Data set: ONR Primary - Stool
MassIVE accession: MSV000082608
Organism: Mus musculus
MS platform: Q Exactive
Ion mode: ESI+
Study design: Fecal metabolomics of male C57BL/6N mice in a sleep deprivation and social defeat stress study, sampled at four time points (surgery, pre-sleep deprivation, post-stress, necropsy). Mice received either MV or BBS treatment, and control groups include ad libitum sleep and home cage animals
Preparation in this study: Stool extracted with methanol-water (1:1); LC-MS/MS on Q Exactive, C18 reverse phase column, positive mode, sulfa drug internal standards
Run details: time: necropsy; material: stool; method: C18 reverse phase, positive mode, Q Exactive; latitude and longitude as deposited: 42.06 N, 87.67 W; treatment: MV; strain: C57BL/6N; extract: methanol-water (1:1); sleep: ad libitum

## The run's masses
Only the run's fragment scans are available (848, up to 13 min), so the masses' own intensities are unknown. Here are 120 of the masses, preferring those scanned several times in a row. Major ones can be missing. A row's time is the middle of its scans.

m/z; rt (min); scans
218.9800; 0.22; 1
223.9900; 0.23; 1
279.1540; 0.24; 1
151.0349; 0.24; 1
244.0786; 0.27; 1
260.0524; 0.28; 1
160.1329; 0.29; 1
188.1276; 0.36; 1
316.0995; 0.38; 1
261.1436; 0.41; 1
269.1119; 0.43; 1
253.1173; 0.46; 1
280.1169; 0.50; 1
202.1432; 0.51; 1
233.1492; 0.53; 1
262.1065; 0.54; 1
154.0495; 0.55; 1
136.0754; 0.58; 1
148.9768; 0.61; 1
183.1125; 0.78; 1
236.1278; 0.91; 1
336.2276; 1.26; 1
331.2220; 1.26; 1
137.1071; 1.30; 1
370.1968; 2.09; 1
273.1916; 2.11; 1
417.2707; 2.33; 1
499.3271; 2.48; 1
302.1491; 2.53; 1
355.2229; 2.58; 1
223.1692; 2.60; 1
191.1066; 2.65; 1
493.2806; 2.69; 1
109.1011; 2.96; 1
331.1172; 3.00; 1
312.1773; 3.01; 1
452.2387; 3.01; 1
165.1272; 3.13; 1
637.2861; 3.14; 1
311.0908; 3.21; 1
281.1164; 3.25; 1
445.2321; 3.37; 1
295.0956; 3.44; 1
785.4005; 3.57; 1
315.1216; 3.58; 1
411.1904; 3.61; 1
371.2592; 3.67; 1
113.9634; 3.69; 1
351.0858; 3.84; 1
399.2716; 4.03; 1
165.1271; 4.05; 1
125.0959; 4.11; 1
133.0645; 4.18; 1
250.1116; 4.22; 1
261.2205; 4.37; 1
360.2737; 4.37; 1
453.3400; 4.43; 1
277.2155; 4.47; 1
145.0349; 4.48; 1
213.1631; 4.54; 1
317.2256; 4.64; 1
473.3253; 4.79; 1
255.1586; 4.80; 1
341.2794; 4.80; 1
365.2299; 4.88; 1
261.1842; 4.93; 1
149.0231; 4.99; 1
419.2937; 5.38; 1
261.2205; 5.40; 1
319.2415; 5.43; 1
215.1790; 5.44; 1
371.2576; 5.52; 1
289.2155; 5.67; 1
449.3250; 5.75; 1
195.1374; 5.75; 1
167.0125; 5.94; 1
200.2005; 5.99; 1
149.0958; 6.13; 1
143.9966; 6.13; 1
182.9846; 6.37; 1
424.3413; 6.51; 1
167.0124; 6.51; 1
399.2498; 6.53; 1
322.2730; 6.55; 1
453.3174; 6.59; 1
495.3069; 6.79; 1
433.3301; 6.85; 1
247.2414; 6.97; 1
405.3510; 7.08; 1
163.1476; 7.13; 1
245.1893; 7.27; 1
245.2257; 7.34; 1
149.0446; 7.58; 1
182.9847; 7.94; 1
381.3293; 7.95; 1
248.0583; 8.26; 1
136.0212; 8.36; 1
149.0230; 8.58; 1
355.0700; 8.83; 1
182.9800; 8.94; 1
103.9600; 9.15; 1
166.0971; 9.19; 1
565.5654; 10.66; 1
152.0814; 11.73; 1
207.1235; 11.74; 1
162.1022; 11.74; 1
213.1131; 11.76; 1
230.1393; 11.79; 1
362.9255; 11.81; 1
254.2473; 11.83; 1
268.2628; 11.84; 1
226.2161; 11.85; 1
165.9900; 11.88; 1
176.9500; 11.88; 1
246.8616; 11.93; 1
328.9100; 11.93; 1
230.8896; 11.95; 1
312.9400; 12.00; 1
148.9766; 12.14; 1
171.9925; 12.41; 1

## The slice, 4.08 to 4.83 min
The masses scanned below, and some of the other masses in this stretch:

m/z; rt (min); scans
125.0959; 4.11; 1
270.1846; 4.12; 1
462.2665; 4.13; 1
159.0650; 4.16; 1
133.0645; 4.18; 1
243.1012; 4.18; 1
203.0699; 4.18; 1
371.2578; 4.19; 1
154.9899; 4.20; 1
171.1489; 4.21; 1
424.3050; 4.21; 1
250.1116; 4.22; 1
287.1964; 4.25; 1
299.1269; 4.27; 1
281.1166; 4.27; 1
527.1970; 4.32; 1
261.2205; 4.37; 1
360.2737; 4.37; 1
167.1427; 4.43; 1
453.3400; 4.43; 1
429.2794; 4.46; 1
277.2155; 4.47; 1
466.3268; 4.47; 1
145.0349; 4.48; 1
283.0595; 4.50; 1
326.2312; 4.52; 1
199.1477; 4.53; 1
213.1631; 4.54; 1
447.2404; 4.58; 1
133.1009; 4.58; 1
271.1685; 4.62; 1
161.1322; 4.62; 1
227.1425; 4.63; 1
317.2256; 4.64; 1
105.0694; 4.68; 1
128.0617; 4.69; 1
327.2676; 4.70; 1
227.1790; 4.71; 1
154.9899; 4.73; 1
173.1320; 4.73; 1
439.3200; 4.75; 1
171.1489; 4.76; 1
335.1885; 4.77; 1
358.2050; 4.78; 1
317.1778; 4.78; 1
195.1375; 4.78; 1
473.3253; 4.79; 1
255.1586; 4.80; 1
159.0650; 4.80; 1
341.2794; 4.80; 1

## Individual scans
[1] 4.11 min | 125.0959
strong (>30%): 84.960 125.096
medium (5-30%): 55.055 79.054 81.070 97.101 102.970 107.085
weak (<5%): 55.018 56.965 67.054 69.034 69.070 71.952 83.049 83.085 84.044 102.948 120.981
C8H13O+; most likely C8H12O as [M+H]+. No structure assigned. Some main peaks are unassigned, so the spectrum may be mixed.

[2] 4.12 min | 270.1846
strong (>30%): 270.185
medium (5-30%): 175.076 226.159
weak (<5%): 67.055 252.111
C18H24NO+; most likely C18H23NO as [M+H]+. No structure assigned.

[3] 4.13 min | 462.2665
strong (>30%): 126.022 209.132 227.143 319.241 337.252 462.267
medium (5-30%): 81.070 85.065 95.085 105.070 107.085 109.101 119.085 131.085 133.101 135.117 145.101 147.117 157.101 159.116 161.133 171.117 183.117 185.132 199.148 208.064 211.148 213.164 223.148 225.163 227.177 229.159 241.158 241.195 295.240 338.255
Tentative composition C26H40NO4S+.
Peaks: 462.267 C26H40NO4S+ precursor; 337.252 C24H33O+; 319.241 C24H31+; 241.195 C18H25+; 241.158 C17H21O+; 229.159 C16H21O+; 227.143 C16H19O+; 225.163 C17H21+; 223.148 C17H19+; 213.164 C16H21+; 211.148 C16H19+; 209.132 C16H17+; 208.064 C7H14NO4S+; 199.148 C15H19+; 185.132 C14H17+; 183.117 C14H15+; 171.117 C13H15+; 161.133 C12H17+; 159.116 C12H15+; 157.101 C12H13+; 147.117 C11H15+; 145.101 C11H13+; 135.117 C10H15+; 133.101 C10H13+; 131.085 C10H11+; 126.022 C2H8NO3S+; 119.085 C9H11+; 109.101 C8H13+; 107.085 C8H11+; 105.070 C8H9+; 95.085 C7H11+; 85.065 C5H9O+; 81.070 C6H9+

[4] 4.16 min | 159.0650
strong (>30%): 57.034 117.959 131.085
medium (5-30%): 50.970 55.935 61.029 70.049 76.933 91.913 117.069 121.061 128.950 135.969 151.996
Tentative composition C7H11O4+. This scan alone may not settle the call.

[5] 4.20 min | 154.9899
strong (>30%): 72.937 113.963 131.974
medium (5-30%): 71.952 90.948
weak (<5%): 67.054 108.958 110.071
Likely inorganic or metal-containing ion.

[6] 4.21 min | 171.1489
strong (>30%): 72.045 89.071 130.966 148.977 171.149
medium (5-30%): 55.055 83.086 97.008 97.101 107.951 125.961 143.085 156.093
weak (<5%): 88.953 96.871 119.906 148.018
[M+H]+ of C9H18N2O; best candidate, uncertain: 3-Cyclohexyl-1,1-dimethylurea, CN(C)C(=O)NC1CCCCC1.
Peaks: 171.149 C9H19N2O+ precursor; 97.101 C7H13+; 89.071 C3H9N2O+; 83.086 C6H11+; 72.045 C3H6NO+; 55.055 C4H7+
Possible structures for C9H18N2O [M+H]+ (probability): 3-Cyclohexyl-1,1-dimethylurea, CN(C)C(=O)NC1CCCCC1 (0.58); not listed (0.42)

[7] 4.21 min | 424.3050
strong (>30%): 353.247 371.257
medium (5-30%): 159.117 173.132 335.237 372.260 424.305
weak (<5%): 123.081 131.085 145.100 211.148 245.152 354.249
[M+NH4]+ of C24H38O5; probably 3-Dehydrocholic acid, CC(CCC(=O)O)C1CCC2C3C(O)CC4CC(=O)CCC4(C)C3CC(O)C12C or a near isomer. Likely class: Steroids and steroid derivatives.
Peaks: 424.305 C24H42NO5+ precursor; 371.257 C24H35O3+; 353.247 C24H33O2+; 335.237 C24H31O+; 173.132 C13H17+; 159.117 C12H15+
Possible structures for C24H38O5 [M+NH4]+ (probability): 3-Dehydrocholic acid, CC(CCC(=O)O)C1CCC2C3C(O)CC4CC(=O)CCC4(C)C3CC(O)C12C (0.39); not listed (0.61)

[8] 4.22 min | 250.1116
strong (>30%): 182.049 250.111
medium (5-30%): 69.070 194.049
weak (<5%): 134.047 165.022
[M+H]+ of C11H15N5S; best candidate, uncertain: N-(3-methylbut-2-enyl)-2-methylsulfanyl-7H-purin-6-amine, CSc1nc(NCC=C(C)C)c2[nH]cnc2n1.
Peaks: 250.111 C11H16N5S+ precursor; 194.049 C7H8N5S+; 182.049 C6H8N5S+; 69.070 C5H9+
Possible structures for C11H15N5S [M+H]+ (probability): N-(3-methylbut-2-enyl)-2-methylsulfanyl-7H-purin-6-amine, CSc1nc(NCC=C(C)C)c2[nH]cnc2n1 (0.62); not listed (0.38)

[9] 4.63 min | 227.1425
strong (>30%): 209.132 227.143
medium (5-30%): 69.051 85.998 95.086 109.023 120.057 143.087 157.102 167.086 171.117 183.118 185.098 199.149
Composition C16H19O+; not identified further. This scan alone may not settle the call.
Peaks: 227.143 C16H19O+ precursor; 209.132 C16H17+; 171.117 C13H15+; 167.086 C13H11+; 157.102 C12H13+; 120.057 C8H8O+•; 95.086 C7H11+

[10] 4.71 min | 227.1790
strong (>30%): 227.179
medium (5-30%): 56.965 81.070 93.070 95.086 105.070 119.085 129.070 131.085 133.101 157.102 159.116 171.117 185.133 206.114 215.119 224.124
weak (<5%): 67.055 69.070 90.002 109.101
Composition C17H23+; not identified further. This scan alone may not settle the call.
Peaks: 227.179 C17H23+ precursor; 185.133 C14H17+; 171.117 C13H15+; 159.116 C12H15+; 157.102 C12H13+; 133.101 C10H13+; 131.085 C10H11+; 129.070 C10H9+; 119.085 C9H11+; 109.101 C8H13+; 105.070 C8H9+; 95.086 C7H11+; 93.070 C7H9+; 81.070 C6H9+; 69.070 C5H9+; 67.055 C5H7+

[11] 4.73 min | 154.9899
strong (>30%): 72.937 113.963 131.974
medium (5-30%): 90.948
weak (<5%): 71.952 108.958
Likely inorganic or metal-containing ion.

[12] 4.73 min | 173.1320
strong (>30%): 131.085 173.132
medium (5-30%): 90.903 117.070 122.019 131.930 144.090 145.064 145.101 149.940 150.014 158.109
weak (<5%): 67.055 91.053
Composition C13H17+; not identified further.

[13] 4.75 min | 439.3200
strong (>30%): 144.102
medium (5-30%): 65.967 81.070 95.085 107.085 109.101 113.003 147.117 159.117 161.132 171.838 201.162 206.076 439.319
Composition C29H43O3+; not identified further. This scan alone may not settle the call.

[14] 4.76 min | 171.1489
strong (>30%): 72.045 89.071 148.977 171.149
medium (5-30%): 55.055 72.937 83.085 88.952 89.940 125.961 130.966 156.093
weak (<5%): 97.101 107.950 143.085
[M+H]+ of C9H18N2O; best candidate, uncertain: 3-Cyclohexyl-1,1-dimethylurea, CN(C)C(=O)NC1CCCCC1.
Peaks: 171.149 C9H19N2O+ precursor; 97.101 C7H13+; 89.071 C3H9N2O+; 83.085 C6H11+; 72.045 C3H6NO+; 55.055 C4H7+
Possible structures for C9H18N2O [M+H]+ (probability): 3-Cyclohexyl-1,1-dimethylurea, CN(C)C(=O)NC1CCCCC1 (0.59); not listed (0.41)

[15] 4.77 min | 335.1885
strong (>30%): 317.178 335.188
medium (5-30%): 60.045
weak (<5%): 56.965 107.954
Tentative composition C19H28ClN2O+.
Peaks: 335.188 C19H28ClN2O+ precursor; 317.178 C19H26ClN2+; 60.045 C2H6NO+

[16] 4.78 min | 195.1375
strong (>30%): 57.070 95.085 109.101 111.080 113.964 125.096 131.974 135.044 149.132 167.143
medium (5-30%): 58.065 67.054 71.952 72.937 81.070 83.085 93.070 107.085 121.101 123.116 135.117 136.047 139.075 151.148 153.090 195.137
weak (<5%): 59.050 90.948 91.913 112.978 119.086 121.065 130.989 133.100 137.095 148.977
C12H19O2+; most likely C12H18O2 as [M+H]+. No structure assigned.
Peaks: 195.137 C12H19O2+ precursor; 167.143 C11H19O+; 153.090 C9H13O2+; 151.148 C11H19+; 149.132 C11H17+; 139.075 C8H11O2+; 135.117 C10H15+; 125.096 C8H13O+; 123.116 C9H15+; 121.101 C9H13+; 111.080 C7H11O+; 109.101 C8H13+; 107.085 C8H11+; 95.085 C7H11+; 93.070 C7H9+; 83.085 C6H11+; 81.070 C6H9+; 67.054 C5H7+; 59.050 C3H7O+; 57.070 C4H9+

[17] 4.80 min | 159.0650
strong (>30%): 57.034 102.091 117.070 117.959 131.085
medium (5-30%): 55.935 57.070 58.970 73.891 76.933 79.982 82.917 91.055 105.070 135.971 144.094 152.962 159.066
Likely inorganic or metal-containing ion. This scan alone may not settle the call.

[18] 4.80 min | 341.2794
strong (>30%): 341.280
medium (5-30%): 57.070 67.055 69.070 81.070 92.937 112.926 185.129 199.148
Tentative composition C19H37N2O3+. This scan alone may not settle the call.
Peaks: 341.280 C19H37N2O3+ precursor; 185.129 C9H17N2O2+; 81.070 C6H9+; 69.070 C5H9+; 67.055 C5H7+; 57.070 C4H9+

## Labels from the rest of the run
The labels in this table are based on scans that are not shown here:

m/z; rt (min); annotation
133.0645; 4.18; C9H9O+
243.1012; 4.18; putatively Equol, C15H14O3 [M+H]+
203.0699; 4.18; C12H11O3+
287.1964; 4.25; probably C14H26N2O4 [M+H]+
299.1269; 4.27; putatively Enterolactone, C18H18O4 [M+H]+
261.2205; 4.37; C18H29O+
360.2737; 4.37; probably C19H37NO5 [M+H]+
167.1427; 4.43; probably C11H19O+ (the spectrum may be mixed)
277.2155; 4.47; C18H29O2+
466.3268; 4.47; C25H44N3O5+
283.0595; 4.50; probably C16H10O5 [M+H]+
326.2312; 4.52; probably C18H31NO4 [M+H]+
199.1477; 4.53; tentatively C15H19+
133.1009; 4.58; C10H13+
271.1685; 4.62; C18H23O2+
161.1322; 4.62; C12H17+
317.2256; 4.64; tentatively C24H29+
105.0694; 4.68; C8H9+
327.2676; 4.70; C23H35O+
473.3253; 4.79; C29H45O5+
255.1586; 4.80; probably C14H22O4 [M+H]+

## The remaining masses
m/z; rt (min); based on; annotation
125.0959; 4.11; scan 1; probably C8H12O [M+H]+ (the spectrum may be mixed)
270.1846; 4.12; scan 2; probably C18H23NO [M+H]+
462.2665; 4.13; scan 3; tentatively C26H40NO4S+
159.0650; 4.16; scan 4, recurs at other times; tentatively C7H11O4+ (perhaps background, or a peak's tail)
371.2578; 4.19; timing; probably [M+H-2H2O]+ of the molecule that gives 424.3050 (likely 3-Dehydrocholic acid or an isomer)
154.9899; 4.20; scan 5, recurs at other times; probably an inorganic or metal-containing ion (perhaps background, or a peak's tail)
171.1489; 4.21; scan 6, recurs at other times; tentatively 3-Cyclohexyl-1,1-dimethylurea, C9H18N2O [M+H]+ (perhaps background, or a peak's tail)
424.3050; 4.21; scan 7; likely 3-Dehydrocholic acid or an isomer, C24H38O5 [M+NH4]+
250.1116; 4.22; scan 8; tentatively N-(3-methylbut-2-enyl)-2-methylsulfanyl-7H-purin-6-amine, C11H15N5S [M+H]+
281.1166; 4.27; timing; probably [M+H-H2O]+ of the molecule that gives 299.1269 (putatively Enterolactone)
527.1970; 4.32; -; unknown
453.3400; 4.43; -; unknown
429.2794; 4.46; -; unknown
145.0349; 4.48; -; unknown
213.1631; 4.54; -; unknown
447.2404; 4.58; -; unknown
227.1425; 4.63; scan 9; probably C16H19O+
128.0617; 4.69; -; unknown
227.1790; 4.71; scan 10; probably C17H23+
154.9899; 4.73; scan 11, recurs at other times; probably an inorganic or metal-containing ion (perhaps background, or a peak's tail)
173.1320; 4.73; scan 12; probably C13H17+
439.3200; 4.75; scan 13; probably C29H43O3+
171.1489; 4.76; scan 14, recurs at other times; tentatively 3-Cyclohexyl-1,1-dimethylurea, C9H18N2O [M+H]+ (perhaps background, or a peak's tail)
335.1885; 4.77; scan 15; tentatively C19H28ClN2O+
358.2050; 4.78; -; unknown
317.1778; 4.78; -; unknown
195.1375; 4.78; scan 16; probably C12H18O2 [M+H]+
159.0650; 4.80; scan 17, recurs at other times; probably an inorganic or metal-containing ion (perhaps background, or a peak's tail)
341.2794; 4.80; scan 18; tentatively C19H37N2O3+

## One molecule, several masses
- At 4.21 min, 2 masses probably come from one molecule, likely 3-Dehydrocholic acid or an isomer (C24H38O5): 424.3050 [M+NH4]+ and 371.2578 [M+H-2H2O]+.
- At 4.27 min, 2 masses probably come from one molecule, putatively Enterolactone (C18H18O4): 299.1269 [M+H]+ and 281.1166 [M+H-H2O]+.